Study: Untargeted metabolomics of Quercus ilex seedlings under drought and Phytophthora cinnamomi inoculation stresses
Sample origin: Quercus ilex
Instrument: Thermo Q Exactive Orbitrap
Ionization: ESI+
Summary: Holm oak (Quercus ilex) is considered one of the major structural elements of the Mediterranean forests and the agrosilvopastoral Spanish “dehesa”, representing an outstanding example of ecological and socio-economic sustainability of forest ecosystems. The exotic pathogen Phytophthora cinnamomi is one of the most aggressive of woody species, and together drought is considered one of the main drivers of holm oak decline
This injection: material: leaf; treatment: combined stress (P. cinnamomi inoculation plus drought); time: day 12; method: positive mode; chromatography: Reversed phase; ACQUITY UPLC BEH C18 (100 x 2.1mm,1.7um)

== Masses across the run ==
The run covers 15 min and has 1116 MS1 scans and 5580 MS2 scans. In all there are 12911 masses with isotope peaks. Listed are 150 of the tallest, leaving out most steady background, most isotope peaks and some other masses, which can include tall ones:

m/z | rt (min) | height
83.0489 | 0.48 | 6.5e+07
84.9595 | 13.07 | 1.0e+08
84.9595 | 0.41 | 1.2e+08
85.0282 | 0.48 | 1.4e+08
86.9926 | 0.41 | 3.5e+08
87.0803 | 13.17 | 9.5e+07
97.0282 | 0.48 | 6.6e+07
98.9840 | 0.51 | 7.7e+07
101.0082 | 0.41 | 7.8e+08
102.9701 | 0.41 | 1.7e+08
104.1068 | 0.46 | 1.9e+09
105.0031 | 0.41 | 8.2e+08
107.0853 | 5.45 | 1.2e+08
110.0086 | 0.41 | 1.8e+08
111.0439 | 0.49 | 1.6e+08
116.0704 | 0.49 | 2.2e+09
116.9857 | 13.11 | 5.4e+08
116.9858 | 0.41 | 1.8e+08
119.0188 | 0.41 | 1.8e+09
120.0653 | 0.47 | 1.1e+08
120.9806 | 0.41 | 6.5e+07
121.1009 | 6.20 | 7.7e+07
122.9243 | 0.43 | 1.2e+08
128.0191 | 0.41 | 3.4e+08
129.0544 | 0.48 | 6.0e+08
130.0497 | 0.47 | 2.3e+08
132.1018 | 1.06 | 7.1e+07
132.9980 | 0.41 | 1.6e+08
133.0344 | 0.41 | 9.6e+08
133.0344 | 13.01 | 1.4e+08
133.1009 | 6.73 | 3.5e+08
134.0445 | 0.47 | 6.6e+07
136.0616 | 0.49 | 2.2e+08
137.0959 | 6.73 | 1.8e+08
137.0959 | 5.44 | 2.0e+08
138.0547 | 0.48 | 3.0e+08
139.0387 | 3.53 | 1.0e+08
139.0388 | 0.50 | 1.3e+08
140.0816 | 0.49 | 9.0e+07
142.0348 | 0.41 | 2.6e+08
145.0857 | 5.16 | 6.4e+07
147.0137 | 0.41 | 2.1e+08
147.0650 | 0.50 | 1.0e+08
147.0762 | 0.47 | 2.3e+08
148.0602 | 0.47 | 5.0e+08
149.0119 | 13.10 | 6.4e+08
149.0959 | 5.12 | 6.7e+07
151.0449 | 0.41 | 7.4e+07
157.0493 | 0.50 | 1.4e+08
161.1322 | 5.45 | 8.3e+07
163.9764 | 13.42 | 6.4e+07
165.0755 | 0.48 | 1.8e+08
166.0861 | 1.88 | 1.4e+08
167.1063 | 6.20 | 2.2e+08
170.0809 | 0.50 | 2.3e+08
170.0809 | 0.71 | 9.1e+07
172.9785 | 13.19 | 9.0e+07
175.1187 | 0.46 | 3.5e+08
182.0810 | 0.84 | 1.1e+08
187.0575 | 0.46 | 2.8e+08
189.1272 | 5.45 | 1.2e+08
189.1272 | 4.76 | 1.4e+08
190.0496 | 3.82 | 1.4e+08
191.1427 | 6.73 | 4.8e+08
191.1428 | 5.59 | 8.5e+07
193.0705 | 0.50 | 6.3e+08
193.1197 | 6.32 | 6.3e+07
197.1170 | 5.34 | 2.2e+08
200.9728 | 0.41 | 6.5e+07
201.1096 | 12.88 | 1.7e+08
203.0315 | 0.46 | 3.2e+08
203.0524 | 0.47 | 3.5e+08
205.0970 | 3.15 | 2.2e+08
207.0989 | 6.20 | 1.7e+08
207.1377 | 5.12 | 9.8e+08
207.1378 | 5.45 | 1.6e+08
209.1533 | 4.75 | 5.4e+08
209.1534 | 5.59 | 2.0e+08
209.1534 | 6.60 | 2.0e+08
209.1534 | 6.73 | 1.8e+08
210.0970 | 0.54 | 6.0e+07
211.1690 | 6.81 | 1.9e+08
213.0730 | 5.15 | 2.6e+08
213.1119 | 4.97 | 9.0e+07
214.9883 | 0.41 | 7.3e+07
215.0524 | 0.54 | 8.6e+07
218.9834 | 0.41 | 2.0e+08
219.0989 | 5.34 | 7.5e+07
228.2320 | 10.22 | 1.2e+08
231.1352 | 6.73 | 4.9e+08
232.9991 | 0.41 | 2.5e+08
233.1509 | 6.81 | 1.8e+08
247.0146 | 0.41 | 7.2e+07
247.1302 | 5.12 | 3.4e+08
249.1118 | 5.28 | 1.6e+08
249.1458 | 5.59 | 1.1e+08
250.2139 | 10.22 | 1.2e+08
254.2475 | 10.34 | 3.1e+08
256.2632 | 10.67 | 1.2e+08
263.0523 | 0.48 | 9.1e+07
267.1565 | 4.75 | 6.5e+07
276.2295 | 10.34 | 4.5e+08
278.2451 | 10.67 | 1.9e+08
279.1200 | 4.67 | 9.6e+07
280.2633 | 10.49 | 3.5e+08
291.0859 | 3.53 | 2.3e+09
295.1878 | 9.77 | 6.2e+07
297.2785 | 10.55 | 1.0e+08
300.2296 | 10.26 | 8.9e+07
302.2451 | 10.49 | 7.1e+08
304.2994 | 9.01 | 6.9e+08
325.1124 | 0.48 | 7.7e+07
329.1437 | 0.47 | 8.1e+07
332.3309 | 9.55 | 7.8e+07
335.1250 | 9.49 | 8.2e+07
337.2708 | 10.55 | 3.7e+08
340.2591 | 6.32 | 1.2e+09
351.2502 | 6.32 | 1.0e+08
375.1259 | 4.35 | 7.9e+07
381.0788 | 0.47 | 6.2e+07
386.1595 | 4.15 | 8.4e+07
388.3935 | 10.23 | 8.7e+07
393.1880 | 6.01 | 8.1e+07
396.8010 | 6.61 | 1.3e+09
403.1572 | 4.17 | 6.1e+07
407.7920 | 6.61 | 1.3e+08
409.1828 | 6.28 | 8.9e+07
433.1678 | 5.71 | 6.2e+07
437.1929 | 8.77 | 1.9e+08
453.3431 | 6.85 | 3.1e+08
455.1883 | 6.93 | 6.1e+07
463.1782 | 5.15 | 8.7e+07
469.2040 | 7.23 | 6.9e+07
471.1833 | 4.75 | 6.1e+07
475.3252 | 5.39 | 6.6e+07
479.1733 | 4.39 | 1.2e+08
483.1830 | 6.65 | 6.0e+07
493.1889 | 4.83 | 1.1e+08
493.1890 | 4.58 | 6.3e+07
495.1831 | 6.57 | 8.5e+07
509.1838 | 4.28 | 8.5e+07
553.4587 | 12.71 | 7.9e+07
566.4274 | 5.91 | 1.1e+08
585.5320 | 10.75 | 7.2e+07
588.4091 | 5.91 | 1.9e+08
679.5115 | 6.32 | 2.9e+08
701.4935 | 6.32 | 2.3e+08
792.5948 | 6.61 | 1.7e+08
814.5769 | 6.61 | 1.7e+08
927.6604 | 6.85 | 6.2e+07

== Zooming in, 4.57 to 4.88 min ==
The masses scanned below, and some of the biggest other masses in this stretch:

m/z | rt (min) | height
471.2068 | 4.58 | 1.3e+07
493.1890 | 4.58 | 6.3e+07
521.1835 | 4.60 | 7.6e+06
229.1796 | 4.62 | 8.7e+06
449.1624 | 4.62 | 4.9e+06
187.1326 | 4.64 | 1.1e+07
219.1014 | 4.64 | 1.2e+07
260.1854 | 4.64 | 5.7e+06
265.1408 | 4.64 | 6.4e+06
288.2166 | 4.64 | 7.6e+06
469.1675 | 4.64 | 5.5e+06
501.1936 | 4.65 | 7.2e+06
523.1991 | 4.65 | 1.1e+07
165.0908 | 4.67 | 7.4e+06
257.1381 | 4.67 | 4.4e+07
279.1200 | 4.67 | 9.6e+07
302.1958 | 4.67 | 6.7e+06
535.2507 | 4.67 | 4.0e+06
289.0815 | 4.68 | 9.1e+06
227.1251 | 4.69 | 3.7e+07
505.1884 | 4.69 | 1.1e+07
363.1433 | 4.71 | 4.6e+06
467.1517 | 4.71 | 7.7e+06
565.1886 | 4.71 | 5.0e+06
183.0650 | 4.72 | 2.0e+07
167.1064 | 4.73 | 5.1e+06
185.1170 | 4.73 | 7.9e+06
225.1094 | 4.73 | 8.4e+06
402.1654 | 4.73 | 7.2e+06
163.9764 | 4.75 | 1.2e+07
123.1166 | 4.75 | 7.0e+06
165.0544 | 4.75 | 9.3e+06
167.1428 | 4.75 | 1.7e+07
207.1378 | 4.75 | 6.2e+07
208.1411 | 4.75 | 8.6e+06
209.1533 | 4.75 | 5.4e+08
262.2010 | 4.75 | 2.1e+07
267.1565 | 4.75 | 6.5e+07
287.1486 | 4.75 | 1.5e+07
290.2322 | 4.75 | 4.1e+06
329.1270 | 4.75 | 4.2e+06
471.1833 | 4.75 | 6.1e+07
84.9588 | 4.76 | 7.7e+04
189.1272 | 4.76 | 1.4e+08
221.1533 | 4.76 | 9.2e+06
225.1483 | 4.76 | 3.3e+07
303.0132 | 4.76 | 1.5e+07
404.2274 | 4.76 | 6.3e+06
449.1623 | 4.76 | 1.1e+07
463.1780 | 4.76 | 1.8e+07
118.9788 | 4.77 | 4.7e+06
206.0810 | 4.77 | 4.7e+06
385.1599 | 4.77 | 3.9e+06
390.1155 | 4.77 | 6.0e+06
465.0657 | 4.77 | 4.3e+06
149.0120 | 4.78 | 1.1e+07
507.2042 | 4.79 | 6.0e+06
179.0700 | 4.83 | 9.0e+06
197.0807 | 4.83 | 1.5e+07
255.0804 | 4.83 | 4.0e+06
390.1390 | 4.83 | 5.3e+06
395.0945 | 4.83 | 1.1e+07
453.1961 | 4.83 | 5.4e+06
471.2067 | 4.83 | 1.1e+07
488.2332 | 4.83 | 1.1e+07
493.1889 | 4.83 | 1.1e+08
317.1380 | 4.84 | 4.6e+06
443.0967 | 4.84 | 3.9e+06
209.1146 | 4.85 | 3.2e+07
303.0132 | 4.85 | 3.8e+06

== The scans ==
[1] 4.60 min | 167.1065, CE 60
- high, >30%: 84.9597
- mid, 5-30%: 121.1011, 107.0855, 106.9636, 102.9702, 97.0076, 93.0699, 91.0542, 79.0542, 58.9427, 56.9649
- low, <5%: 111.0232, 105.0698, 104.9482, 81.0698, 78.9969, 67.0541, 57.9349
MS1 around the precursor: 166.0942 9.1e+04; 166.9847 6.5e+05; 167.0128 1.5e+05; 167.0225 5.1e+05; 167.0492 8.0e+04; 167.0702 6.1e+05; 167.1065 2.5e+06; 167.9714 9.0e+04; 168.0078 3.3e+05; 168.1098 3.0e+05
C10H15O2+; most likely C10H14O2 as [M+H]+. No structure assigned. Much of the strong signal is not assigned to this ion.

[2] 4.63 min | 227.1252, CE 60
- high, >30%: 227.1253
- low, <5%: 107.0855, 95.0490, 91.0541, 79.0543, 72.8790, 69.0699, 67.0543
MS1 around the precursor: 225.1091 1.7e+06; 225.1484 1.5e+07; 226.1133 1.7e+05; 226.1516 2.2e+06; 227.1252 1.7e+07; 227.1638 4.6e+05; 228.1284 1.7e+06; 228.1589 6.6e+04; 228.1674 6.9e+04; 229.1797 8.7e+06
Tentative composition C10H20NaO4+. This ion alone may not settle the call.
Annotated peaks: 67.0543 C5H7+; 69.0699 C5H9+; 79.0543 C6H7+; 91.0541 C7H7+; 95.0490 C6H7O+; 107.0855 C8H11+; 227.1253 precursor

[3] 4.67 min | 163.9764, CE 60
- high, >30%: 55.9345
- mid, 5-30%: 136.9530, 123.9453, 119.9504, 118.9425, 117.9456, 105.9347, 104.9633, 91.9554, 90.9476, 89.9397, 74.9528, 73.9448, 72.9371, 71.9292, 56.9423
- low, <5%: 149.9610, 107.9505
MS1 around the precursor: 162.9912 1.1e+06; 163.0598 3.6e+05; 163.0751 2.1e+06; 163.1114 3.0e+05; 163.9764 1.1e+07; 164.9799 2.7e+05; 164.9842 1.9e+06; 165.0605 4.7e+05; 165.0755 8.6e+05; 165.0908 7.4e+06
Reads as inorganic or metal-containing ion.

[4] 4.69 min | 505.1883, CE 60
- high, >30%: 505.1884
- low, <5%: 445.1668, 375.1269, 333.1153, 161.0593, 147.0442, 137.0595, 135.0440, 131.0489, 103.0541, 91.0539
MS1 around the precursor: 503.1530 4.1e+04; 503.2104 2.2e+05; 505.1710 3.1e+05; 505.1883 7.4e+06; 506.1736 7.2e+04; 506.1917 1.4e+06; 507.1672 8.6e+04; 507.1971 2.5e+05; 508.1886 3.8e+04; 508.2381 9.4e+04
Ion C20H34NaO13+; neutral C20H34O13, RDBE 4; structure open.
Annotated peaks: 91.0539 C7H7+; 103.0541 C8H7+; 131.0489 C9H7O+; 135.0440 C8H7O2+; 137.0595 C8H9O2+; 147.0442 C9H7O2+; 161.0593 C10H9O2+; 333.1153 C12H22NaO9+; 375.1269 C14H24NaO10+; 445.1668 C18H30NaO11+ (loss of C2H4O2); 505.1884 precursor

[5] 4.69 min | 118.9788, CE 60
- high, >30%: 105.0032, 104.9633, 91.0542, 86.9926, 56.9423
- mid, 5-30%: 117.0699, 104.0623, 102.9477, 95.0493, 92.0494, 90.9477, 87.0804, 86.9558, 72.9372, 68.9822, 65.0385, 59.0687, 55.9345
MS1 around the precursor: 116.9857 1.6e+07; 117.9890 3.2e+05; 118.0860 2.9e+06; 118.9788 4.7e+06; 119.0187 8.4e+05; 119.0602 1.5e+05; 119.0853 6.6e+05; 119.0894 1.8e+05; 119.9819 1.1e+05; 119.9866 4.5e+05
Neutral losses: C2H4 to 90.9477, C2H6O to 72.9372.

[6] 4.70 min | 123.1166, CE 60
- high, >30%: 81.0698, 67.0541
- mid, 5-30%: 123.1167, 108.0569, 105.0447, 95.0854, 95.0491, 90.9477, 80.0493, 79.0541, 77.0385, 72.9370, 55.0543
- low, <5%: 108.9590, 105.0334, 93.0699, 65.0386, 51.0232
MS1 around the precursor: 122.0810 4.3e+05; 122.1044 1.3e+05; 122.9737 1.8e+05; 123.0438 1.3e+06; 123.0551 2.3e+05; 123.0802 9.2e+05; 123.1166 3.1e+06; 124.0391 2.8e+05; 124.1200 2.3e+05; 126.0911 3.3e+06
The ion is C9H15+.
Annotated peaks: 55.0543 C4H7+ (loss of C5H8); 67.0541 C5H7+ (loss of C4H8); 79.0541 C6H7+ (loss of C3H8); 81.0698 C6H9+ (loss of C3H6); 93.0699 C7H9+ (loss of C2H6); 95.0854 C7H11+ (loss of C2H4); 123.1167 precursor

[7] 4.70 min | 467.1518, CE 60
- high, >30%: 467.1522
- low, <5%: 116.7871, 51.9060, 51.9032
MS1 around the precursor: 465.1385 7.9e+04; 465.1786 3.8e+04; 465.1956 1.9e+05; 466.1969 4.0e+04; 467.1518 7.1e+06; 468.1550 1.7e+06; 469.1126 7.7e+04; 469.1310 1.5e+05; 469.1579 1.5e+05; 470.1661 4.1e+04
The ion is C20H28NaO11+. This scan alone may not settle the call.

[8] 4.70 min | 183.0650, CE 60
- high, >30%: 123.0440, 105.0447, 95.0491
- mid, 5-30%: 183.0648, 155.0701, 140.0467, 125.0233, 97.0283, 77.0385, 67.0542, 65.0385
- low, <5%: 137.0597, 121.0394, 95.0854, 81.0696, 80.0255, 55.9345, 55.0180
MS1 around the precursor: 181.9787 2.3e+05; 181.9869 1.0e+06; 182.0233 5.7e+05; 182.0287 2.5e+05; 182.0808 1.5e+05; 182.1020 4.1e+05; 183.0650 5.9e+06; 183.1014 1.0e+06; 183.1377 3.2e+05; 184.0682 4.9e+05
Likely Syringaldehyde, COc1cc(C=O)cc(OC)c1O (C9H10O4, [M+H]+). Likely class: Phenols.
Annotated peaks: 65.0385 C5H5+; 67.0542 C5H7+; 77.0385 C6H5+ phenyl; 95.0491 C6H7O+ (loss of C3H4O3); 97.0283 C5H5O2+ (loss of C4H6O2); 123.0440 C7H7O2+ (loss of C2H4O2); 125.0233 C6H5O3+ (loss of C3H6O); 140.0467 C7H8O3+•; 155.0701 C8H11O3+ (loss of CO); 183.0648 precursor
Possible structures for C9H10O4 [M+H]+ (probability): Syringaldehyde, COc1cc(C=O)cc(OC)c1O (75%); none of these (25%)

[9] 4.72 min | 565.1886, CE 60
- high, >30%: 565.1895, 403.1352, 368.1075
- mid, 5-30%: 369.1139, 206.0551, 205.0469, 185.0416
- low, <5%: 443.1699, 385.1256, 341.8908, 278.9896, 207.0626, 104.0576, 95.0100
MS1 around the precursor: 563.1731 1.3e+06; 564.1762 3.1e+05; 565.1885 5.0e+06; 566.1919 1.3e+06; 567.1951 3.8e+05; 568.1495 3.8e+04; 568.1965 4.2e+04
C25H34NaO13+; most likely C25H34O13 as [M+Na]+. No structure assigned.
Annotated peaks: 185.0416 C6H10NaO5+; 205.0469 C9H10NaO4+; 206.0551 C9H11NaO4+•; 207.0626 C9H12NaO4+; 368.1075 C15H21NaO9+•; 403.1352 C19H24NaO8+; 565.1895 precursor
Possible structures for C25H34O13 [M+Na]+ (probability): COc1cc(C(O)C(CO)Oc2c(O)cc(CCCO)cc2OC2OC(CO)C(O)C(O)C2O)ccc1O (13%); none of these (87%)

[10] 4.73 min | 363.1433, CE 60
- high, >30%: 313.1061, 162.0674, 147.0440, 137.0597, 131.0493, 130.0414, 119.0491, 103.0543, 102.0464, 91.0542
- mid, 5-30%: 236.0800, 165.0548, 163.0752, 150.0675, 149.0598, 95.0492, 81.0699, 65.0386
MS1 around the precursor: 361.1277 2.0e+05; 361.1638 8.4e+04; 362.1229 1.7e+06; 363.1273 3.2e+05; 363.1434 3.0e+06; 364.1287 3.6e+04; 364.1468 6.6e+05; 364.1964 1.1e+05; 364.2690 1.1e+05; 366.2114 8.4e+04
C19H23O7+; most likely C19H22O7 as [M+H]+. No structure assigned.
Annotated peaks: 65.0386 C5H5+; 81.0699 C6H9+; 91.0542 C7H7+; 95.0492 C6H7O+; 102.0464 C8H6+•; 103.0543 C8H7+; 119.0491 C8H7O+; 130.0414 C9H6O+•; 131.0493 C9H7O+; 137.0597 C8H9O2+; 147.0440 C9H7O2+; 149.0598 C9H9O2+; 150.0675 C9H10O2+•; 162.0674 C10H10O2+•; 163.0752 C10H11O2+; 165.0548 C9H9O3+; 313.1061 C18H17O5+

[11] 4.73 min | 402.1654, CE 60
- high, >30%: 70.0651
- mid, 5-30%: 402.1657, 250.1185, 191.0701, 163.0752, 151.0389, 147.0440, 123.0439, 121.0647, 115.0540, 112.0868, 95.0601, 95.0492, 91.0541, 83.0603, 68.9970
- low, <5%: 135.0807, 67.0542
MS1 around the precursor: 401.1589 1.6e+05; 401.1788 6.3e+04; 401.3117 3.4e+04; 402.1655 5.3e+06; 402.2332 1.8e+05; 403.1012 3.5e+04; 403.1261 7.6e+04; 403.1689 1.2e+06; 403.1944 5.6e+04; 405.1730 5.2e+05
Candidate ion formulas, none certain: C20H24N3O6+, score 0.90. Top candidate: [M+H]+ of C20H23N3O6. Assuming C20H24N3O6+: peaks explained: 250.1185 C12H16N3O3+, 191.0701 C11H11O3+, 163.0752 C10H11O2+, 151.0389 C8H7O3+, 147.0440 C9H7O2+, 135.0807 C9H11O+, 123.0439 C7H7O2+, 121.0647 C8H9O+, 115.0540 C9H7+, 112.0868 C5H10N3+, 95.0601 C5H7N2+, 95.0492 C6H7O+, 91.0541 C7H7+, 83.0603 C4H7N2+, 70.0651 C4H8N+, 68.9970 C3HO2+, 67.0542 C5H7+.

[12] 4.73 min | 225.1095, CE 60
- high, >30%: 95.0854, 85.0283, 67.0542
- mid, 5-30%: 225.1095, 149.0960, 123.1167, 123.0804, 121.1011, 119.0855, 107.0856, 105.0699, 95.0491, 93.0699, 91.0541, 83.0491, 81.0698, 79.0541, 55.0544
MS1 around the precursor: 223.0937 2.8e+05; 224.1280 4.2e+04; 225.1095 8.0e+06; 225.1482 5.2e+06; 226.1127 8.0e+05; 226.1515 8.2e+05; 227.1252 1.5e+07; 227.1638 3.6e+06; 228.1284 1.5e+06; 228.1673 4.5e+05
C10H18NaO4+; most likely C10H18O4 as [M+Na]+. No structure assigned.
Annotated peaks: 55.0544 C4H7+; 67.0542 C5H7+; 79.0541 C6H7+; 81.0698 C6H9+; 83.0491 C5H7O+; 85.0283 C4H5O2+; 91.0541 C7H7+; 93.0699 C7H9+; 95.0491 C6H7O+; 95.0854 C7H11+; 105.0699 C8H9+; 107.0856 C8H11+; 119.0855 C9H11+; 121.1011 C9H13+; 123.0804 C8H11O+; 123.1167 C9H15+; 149.0960 C10H13O+; 225.1095 precursor

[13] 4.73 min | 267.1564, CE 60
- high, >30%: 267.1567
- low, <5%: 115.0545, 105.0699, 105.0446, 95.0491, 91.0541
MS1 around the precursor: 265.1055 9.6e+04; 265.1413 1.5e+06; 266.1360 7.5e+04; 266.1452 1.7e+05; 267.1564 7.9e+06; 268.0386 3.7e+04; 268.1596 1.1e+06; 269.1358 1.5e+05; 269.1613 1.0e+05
C13H24NaO4+; most likely C13H24O4 as [M+Na]+. No structure assigned. This ion alone may not settle the call.
Annotated peaks: 91.0541 C7H7+; 95.0491 C6H7O+; 105.0699 C8H9+; 115.0545 C9H7+; 267.1567 precursor

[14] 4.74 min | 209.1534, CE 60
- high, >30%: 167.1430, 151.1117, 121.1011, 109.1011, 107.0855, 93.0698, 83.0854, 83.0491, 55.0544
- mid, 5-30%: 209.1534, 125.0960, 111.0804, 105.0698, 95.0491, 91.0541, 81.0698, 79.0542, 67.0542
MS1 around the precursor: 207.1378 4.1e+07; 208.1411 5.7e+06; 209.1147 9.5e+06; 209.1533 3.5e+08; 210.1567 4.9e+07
The ion is C13H21O2+. May be an in-source fragment.
Annotated peaks: 55.0544 C4H7+; 67.0542 C5H7+; 79.0542 C6H7+; 81.0698 C6H9+; 83.0491 C5H7O+; 83.0854 C6H11+; 91.0541 C7H7+; 93.0698 C7H9+; 95.0491 C6H7O+; 105.0698 C8H9+; 107.0855 C8H11+; 109.1011 C8H13+; 111.0804 C7H11O+ (loss of C6H10O); 121.1011 C9H13+ (loss of C4H8O2); 125.0960 C8H13O+ (loss of C5H8O); 151.1117 C10H15O+ (loss of C3H6O); 167.1430 C11H19O+ (loss of C2H2O); 209.1534 precursor

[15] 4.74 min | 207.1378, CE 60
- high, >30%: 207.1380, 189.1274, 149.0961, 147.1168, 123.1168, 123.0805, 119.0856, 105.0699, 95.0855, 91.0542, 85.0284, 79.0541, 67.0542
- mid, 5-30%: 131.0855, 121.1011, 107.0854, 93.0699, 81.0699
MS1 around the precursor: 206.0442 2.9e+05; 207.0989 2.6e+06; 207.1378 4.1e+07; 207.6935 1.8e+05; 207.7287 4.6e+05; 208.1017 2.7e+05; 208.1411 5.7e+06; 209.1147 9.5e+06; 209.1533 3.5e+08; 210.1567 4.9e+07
The ion is C13H19O2+.
Annotated peaks: 67.0542 C5H7+; 79.0541 C6H7+; 81.0699 C6H9+; 85.0284 C4H5O2+; 91.0542 C7H7+; 93.0699 C7H9+; 95.0855 C7H11+; 105.0699 C8H9+; 107.0854 C8H11+; 119.0856 C9H11+ (loss of C4H8O2); 121.1011 C9H13+ (loss of C4H6O2); 123.0805 C8H11O+ (loss of C5H8O); 123.1168 C9H15+ (loss of C4H4O2); 131.0855 C10H11+ (loss of C3H8O2); 147.1168 C11H15+ (loss of C2H4O2); 149.0961 C10H13O+ (loss of C3H6O); 189.1274 C13H17O+ (loss of H2O); 207.1380 precursor

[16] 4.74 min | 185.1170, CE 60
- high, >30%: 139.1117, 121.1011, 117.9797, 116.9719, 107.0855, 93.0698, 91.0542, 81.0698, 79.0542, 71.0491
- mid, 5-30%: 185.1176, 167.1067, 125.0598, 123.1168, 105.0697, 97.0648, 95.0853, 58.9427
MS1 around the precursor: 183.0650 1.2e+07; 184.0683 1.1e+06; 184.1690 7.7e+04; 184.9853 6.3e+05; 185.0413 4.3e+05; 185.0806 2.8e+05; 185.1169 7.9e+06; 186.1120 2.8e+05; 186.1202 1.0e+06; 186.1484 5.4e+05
C10H17O3+; most likely C10H16O3 as [M+H]+. No structure assigned.
Annotated peaks: 71.0491 C4H7O+; 79.0542 C6H7+; 81.0698 C6H9+; 91.0542 C7H7+; 93.0698 C7H9+ (loss of C3H8O3); 95.0853 C7H11+ (loss of C3H6O3); 97.0648 C6H9O+ (loss of C4H8O2); 105.0697 C8H9+; 107.0855 C8H11+ (loss of C2H6O3); 121.1011 C9H13+ (loss of CH2O2 + H2O); 123.1168 C9H15+ (loss of CH2O3); 125.0598 C7H9O2+ (loss of C3H8O); 139.1117 C9H15O+ (loss of CH2O2); 167.1067 C10H15O2+ (loss of H2O); 185.1176 precursor

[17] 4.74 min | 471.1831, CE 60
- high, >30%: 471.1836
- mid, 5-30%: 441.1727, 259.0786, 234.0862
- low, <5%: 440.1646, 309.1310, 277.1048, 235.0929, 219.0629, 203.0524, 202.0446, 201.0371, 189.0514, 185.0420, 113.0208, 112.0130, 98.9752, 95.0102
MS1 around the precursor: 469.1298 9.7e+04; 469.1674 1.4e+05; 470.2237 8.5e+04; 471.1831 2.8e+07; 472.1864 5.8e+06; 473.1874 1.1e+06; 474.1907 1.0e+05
C20H32NaO11+; most likely C20H32O11 as [M+Na]+. No structure assigned. Likely class: Benzene and substituted derivatives.
Annotated peaks: 95.0102 C3H4NaO2+; 113.0208 C3H6NaO3+; 185.0420 C6H10NaO5+; 189.0514 C9H10NaO3+; 201.0371 C6H10NaO6+; 203.0524 C6H12NaO6+; 219.0629 C10H12NaO4+; 234.0862 C11H15NaO4+•; 235.0929 C11H16NaO4+; 259.0786 C9H16NaO7+; 277.1048 C13H18NaO5+; 309.1310 C14H22NaO6+; 440.1646 C19H29NaO10+•; 441.1727 C19H30NaO10+ (loss of CH2O); 471.1836 precursor
Possible structures for C20H32O11 [M+Na]+ (probability): COc1cc(CCCO)cc(OC)c1OC(CO)COC1OC(CO)C(O)C(O)C1O (in silico) (19%); COc1cc(OC(CO)COC2OC(CO)C(O)C(O)C2O)c(OC)cc1CCCO (13%); none of these (68%)

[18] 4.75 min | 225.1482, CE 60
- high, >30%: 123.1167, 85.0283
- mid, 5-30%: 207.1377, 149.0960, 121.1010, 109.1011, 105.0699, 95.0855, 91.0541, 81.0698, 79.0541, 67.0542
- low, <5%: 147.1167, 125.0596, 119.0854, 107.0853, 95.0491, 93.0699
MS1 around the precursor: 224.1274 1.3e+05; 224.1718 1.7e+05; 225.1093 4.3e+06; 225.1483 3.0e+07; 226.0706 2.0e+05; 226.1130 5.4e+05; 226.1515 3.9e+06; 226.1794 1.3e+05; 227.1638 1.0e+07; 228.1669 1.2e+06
The ion is C13H21O3+.
Annotated peaks: 67.0542 C5H7+; 79.0541 C6H7+; 81.0698 C6H9+; 85.0283 C4H5O2+; 91.0541 C7H7+; 93.0699 C7H9+; 95.0855 C7H11+; 105.0699 C8H9+; 107.0853 C8H11+; 109.1011 C8H13+; 119.0854 C9H11+; 121.1010 C9H13+; 123.1167 C9H15+; 125.0596 C7H9O2+; 149.0960 C10H13O+ (loss of C3H8O2); 207.1377 C13H19O2+ (loss of H2O)

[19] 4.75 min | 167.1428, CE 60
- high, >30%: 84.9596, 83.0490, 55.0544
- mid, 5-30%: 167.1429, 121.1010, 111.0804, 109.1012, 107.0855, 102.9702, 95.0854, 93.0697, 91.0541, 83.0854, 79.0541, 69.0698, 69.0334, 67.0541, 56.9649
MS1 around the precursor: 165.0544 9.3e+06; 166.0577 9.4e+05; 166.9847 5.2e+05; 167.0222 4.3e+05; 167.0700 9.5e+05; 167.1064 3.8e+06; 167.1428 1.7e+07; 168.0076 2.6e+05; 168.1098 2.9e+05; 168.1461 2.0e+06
Elutes with scan 14, which has this ion among its fragments, so it may be a piece broken off in the ion source. Without that clue: Tentative composition C11H19O+.
Annotated peaks: 55.0544 C4H7+; 67.0541 C5H7+; 69.0334 C4H5O+ (loss of C7H14); 69.0698 C5H9+ (loss of C6H10O); 79.0541 C6H7+ (loss of C5H12O); 83.0490 C5H7O+ (loss of C6H12); 83.0854 C6H11+ (loss of C5H8O); 91.0541 C7H7+; 93.0697 C7H9+ (loss of C4H10O); 95.0854 C7H11+ (loss of C4H8O); 107.0855 C8H11+ (loss of C3H8O); 109.1012 C8H13+ (loss of C3H6O); 111.0804 C7H11O+ (loss of C4H8); 121.1010 C9H13+ (loss of C2H6O); 167.1429 precursor

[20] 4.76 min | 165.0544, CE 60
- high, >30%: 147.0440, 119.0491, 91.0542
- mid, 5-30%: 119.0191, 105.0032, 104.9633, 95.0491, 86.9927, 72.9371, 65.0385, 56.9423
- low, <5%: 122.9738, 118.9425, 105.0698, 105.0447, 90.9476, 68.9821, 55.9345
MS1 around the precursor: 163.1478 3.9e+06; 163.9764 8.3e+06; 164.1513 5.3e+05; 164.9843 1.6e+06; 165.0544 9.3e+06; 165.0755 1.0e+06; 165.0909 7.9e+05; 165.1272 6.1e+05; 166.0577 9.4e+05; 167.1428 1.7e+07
The ion is C9H9O3+. Likely class: Cinnamic acids and derivatives. May be an in-source fragment.
Annotated peaks: 65.0385 C5H5+; 91.0542 C7H7+ (loss of C2H2O3); 95.0491 C6H7O+ (loss of C3H2O2); 119.0491 C8H7O+ (loss of CH2O2); 147.0440 C9H7O2+ (loss of H2O)

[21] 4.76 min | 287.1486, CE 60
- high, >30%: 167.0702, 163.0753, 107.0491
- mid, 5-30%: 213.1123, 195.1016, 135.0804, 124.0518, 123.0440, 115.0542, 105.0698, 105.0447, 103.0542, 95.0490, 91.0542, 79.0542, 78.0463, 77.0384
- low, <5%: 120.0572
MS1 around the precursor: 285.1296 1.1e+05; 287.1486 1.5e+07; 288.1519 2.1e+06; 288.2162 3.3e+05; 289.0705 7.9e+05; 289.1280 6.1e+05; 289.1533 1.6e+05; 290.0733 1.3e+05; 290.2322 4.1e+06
Tentatively COc1cc(CCCO)cc(OC)c1OC(CO)CO or a related isomer (C14H22O6, [M+H]+).
Annotated peaks: 77.0384 C6H5+; 78.0463 C6H6+•; 79.0542 C6H7+; 91.0542 C7H7+; 95.0490 C6H7O+; 103.0542 C8H7+; 105.0698 C8H9+; 107.0491 C7H7O+; 115.0542 C9H7+; 123.0440 C7H7O2+; 135.0804 C9H11O+; 167.0702 C9H11O3+; 195.1016 C11H15O3+ (loss of C3H8O3); 213.1123 C11H17O4+ (loss of C3H6O2)
Possible structures for C14H22O6 [M+H]+ (probability): COc1cc(CCCO)cc(OC)c1OC(CO)CO (37%); none of these (63%)

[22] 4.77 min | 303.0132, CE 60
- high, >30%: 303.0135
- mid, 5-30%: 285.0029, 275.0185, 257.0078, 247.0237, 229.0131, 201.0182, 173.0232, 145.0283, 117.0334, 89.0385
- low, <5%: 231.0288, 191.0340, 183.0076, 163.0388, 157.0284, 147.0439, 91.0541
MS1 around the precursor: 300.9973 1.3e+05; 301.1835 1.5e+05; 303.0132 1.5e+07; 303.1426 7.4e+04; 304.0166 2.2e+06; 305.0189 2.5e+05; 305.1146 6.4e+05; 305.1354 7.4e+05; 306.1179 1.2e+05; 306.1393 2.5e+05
[M+H]+ of Ellagic acid (C14H6O8); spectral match. O=c1oc2c(O)c(O)cc3c(=O)oc4c(O)c(O)cc1c4c23. Belongs to Tannins.
Annotated peaks: 231.0288 C12H7O5+ (loss of C2O3); 247.0237 C12H7O6+ (loss of C2O2); 275.0185 C13H7O7+ (loss of CO); 303.0135 precursor

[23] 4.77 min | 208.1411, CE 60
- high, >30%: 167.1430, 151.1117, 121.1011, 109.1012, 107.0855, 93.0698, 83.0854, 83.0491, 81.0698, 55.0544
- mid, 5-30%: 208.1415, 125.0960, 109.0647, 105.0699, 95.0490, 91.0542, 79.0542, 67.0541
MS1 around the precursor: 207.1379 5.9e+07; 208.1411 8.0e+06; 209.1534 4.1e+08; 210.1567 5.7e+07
C13H19O2+; most likely C13H20O3 as [M+H-H2O]+. No structure assigned. The selected precursor is its M+1 isotope peak.

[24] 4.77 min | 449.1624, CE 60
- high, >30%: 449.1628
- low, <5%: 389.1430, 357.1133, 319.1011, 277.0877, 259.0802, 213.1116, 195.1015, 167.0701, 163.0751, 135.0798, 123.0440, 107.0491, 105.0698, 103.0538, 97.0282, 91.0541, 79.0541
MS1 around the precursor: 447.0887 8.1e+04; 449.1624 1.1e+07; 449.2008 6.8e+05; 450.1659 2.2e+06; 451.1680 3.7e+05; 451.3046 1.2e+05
C17H30NaO12+; most likely C17H30O12 as [M+Na]+. No structure assigned.
Annotated peaks: 79.0541 C6H7+; 91.0541 C7H7+; 97.0282 C5H5O2+; 103.0538 C8H7+; 105.0698 C8H9+; 107.0491 C7H7O+; 123.0440 C7H7O2+; 135.0798 C9H11O+; 163.0751 C10H11O2+; 167.0701 C9H11O3+; 195.1015 C11H15O3+; 213.1116 C11H17O4+; 259.0802 C11H15O7+; 389.1430 C17H25O10+; 449.1628 precursor

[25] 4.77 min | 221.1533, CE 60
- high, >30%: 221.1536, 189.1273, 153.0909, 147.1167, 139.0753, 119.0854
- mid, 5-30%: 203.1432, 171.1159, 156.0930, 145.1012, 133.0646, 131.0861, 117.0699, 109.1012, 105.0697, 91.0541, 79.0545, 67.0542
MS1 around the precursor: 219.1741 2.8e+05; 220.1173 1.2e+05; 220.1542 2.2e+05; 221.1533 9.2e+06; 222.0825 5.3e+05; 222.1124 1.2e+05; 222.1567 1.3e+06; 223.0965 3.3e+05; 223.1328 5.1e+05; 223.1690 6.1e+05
The ion is C14H21O2+.
Annotated peaks: 67.0542 C5H7+; 79.0545 C6H7+; 91.0541 C7H7+; 105.0697 C8H9+; 109.1012 C8H13+; 117.0699 C9H9+; 119.0854 C9H11+; 131.0861 C10H11+ (loss of C4H10O2); 133.0646 C9H9O+ (loss of C5H12O); 139.0753 C8H11O2+ (loss of C6H10); 145.1012 C11H13+ (loss of C3H8O2); 147.1167 C11H15+ (loss of C3H6O2); 153.0909 C9H13O2+ (loss of C5H8); 156.0930 C12H12+•; 171.1159 C13H15+; 189.1273 C13H17O+ (loss of CH4O); 203.1432 C14H19O+ (loss of H2O); 221.1536 precursor

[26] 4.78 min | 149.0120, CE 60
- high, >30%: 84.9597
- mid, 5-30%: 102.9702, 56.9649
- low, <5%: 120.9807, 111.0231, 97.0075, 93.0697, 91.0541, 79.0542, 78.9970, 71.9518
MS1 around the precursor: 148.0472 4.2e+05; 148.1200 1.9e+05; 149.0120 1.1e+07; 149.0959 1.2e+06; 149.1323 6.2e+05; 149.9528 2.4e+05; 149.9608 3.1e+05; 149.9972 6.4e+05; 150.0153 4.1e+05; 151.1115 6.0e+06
Reads as calcium adduct ion (CaC3H9O4+).

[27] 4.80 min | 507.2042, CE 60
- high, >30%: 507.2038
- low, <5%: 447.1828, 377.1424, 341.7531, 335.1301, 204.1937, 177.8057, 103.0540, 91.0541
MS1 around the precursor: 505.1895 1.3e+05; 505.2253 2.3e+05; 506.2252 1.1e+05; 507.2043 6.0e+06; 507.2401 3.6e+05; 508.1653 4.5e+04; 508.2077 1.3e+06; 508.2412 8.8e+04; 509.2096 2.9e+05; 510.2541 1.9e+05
Tentative composition C20H36NaO13+.
Annotated peaks: 91.0541 C7H7+; 103.0540 C8H7+; 335.1301 C12H24NaO9+; 377.1424 C14H26NaO10+; 447.1828 C18H32NaO11+ (loss of C2H4O2); 507.2038 precursor

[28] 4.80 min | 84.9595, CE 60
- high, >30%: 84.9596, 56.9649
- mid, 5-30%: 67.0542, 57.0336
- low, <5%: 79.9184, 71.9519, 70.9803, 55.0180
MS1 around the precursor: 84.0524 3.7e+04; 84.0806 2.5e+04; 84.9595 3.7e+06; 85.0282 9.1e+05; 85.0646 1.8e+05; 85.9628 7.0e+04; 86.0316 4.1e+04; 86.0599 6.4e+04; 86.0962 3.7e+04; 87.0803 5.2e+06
Reads as inorganic or metal-containing ion.

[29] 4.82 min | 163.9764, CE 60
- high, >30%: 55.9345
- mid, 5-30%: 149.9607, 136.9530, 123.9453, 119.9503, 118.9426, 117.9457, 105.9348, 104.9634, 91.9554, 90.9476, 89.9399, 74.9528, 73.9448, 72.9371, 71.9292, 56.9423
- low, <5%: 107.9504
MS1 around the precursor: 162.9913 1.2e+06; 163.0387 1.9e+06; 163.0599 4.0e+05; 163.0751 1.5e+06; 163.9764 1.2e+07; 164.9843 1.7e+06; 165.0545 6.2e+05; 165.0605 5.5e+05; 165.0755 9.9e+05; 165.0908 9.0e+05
Reads as inorganic or metal-containing ion.

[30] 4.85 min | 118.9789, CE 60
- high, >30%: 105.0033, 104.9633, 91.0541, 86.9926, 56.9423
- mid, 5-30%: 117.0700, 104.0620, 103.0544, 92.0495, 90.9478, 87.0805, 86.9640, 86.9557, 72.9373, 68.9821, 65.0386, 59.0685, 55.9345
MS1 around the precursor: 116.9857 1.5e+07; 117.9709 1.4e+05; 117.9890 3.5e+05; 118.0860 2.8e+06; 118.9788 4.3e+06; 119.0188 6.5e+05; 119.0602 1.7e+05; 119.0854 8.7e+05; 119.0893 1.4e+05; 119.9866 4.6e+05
Neutral losses: C2H4 to 90.9478, C2H6O to 72.9373.

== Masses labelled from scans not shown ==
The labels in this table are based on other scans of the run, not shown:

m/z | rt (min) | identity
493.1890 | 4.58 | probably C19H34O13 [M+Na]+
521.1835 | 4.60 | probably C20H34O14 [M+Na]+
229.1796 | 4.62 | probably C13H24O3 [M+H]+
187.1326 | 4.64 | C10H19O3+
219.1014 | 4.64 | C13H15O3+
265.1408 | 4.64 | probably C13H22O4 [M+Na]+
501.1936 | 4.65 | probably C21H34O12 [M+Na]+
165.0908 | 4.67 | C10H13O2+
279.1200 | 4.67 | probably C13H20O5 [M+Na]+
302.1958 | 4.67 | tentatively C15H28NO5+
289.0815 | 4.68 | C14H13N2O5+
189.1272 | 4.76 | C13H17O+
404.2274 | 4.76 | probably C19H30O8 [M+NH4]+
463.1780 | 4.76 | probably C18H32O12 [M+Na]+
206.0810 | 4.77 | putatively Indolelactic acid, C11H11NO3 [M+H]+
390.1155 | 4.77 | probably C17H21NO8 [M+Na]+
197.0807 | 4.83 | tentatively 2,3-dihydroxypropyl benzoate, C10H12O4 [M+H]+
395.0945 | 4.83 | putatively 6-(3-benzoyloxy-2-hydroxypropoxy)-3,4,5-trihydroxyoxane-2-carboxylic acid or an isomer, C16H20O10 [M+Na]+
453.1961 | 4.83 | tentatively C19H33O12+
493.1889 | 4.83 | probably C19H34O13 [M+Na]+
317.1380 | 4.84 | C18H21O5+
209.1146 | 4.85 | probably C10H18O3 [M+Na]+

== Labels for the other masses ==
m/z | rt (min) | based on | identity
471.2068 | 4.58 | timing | probably [M+H]+ of the molecule that gives 493.1890 (C19H34O13)
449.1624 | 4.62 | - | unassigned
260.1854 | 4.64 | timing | probably [M+NH4]+ of the molecule that gives 265.1408 (C13H22O4)
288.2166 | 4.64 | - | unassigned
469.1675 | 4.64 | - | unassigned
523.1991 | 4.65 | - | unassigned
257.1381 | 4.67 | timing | probably [M+H]+ of the molecule that gives 279.1200 (C13H20O5)
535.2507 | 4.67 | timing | probably [2M+Na]+ of the molecule that gives 279.1200 (C13H20O5)
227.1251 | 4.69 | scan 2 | tentatively C10H20NaO4+
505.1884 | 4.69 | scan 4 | C20H34NaO13+
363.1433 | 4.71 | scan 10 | probably C19H22O7 [M+H]+
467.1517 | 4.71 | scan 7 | probably C20H28NaO11+
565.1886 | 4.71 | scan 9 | probably C25H34O13 [M+Na]+
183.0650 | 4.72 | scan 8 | likely Syringaldehyde, C9H10O4 [M+H]+
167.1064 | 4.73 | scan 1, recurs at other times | probably C10H14O2 [M+H]+ (the spectrum may be mixed) (perhaps background, or a peak's tail)
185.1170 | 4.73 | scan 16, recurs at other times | probably C10H16O3 [M+H]+ (perhaps background, or a peak's tail)
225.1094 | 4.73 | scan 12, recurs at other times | probably C10H18O4 [M+Na]+ (perhaps background, or a peak's tail)
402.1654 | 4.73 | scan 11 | unassigned
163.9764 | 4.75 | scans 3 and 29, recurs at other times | probably an inorganic or metal-containing ion (perhaps background, or a peak's tail)
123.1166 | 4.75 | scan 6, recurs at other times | C9H15+ (perhaps background, or a peak's tail)
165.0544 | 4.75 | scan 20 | C9H9O3+
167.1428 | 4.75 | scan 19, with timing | C11H19O+, probably an in-source fragment of the molecule that gives 209.1533 (C13H21O2+)
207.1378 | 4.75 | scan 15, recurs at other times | C13H19O2+ (perhaps background, or a peak's tail)
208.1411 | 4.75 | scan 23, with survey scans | probably an isotope peak of 207.1378
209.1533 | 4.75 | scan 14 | C13H21O2+
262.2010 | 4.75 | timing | probably [M+NH4]+ of the molecule that gives 267.1565 (C13H24O4)
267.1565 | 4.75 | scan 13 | probably C13H24O4 [M+Na]+
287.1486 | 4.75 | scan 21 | tentatively COc1cc(CCCO)cc(OC)c1OC(CO)CO or an isomer, C14H22O6 [M+H]+
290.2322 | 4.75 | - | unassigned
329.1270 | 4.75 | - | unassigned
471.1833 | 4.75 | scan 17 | probably C20H32O11 [M+Na]+
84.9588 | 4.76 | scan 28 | probably an inorganic or metal-containing ion
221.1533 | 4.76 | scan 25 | C14H21O2+
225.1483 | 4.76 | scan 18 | C13H21O3+
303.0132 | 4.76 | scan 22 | putatively Ellagic acid, C14H6O8 [M+H]+
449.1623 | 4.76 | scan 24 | probably C17H30O12 [M+Na]+
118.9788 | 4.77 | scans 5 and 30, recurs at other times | unassigned (perhaps background, or a peak's tail)
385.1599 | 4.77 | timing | probably [M+NH4]+ of the molecule that gives 390.1155 (C17H21NO8)
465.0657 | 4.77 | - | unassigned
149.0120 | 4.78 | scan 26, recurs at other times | probably a calcium adduct ion (perhaps background, or a peak's tail)
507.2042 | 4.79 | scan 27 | tentatively C20H36NaO13+
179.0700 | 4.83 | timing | probably [M+H-H2O]+ of the molecule that gives 197.0807 (tentatively 2,3-dihydroxypropyl benzoate)
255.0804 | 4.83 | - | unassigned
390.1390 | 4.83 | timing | probably [M+NH4]+ of the molecule that gives 395.0945 (C16H20O10)
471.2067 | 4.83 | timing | probably [M+H]+ of the molecule that gives 493.1889 (C19H34O13)
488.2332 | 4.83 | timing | probably [M+NH4]+ of the molecule that gives 493.1889 (C19H34O13)
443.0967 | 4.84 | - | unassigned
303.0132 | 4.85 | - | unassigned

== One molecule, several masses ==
- At 4.58 min, 2 masses probably come from one molecule, C19H34O13: 493.1890 [M+Na]+ and 471.2068 [M+H]+.
- At 4.64 min, 2 masses probably come from one molecule, C13H22O4: 265.1408 [M+Na]+ and 260.1854 [M+NH4]+.
- At 4.67 min, 3 masses probably come from one molecule, C13H20O5: 279.1200 [M+Na]+, 257.1381 [M+H]+ and 535.2507 [2M+Na]+.
- At 4.75 min, 2 masses probably come from one molecule, C13H24O4: 267.1565 [M+Na]+ and 262.2010 [M+NH4]+.
- At 4.77 min, 2 masses probably come from one molecule, C17H21NO8: 390.1155 [M+Na]+ and 385.1599 [M+NH4]+.
- At 4.83 min, 2 masses probably come from one molecule, putatively 6-(3-benzoyloxy-2-hydroxypropoxy)-3,4,5-trihydroxyoxane-2-carboxylic acid or an isomer (C16H20O10): 395.0945 [M+Na]+ and 390.1390 [M+NH4]+.
- At 4.83 min, 2 masses probably come from one molecule, tentatively 2,3-dihydroxypropyl benzoate (C10H12O4): 197.0807 [M+H]+ and 179.0700 [M+H-H2O]+.
- At 4.83 min, 3 masses probably come from one molecule, C19H34O13: 493.1889 [M+Na]+, 471.2067 [M+H]+ and 488.2332 [M+NH4]+.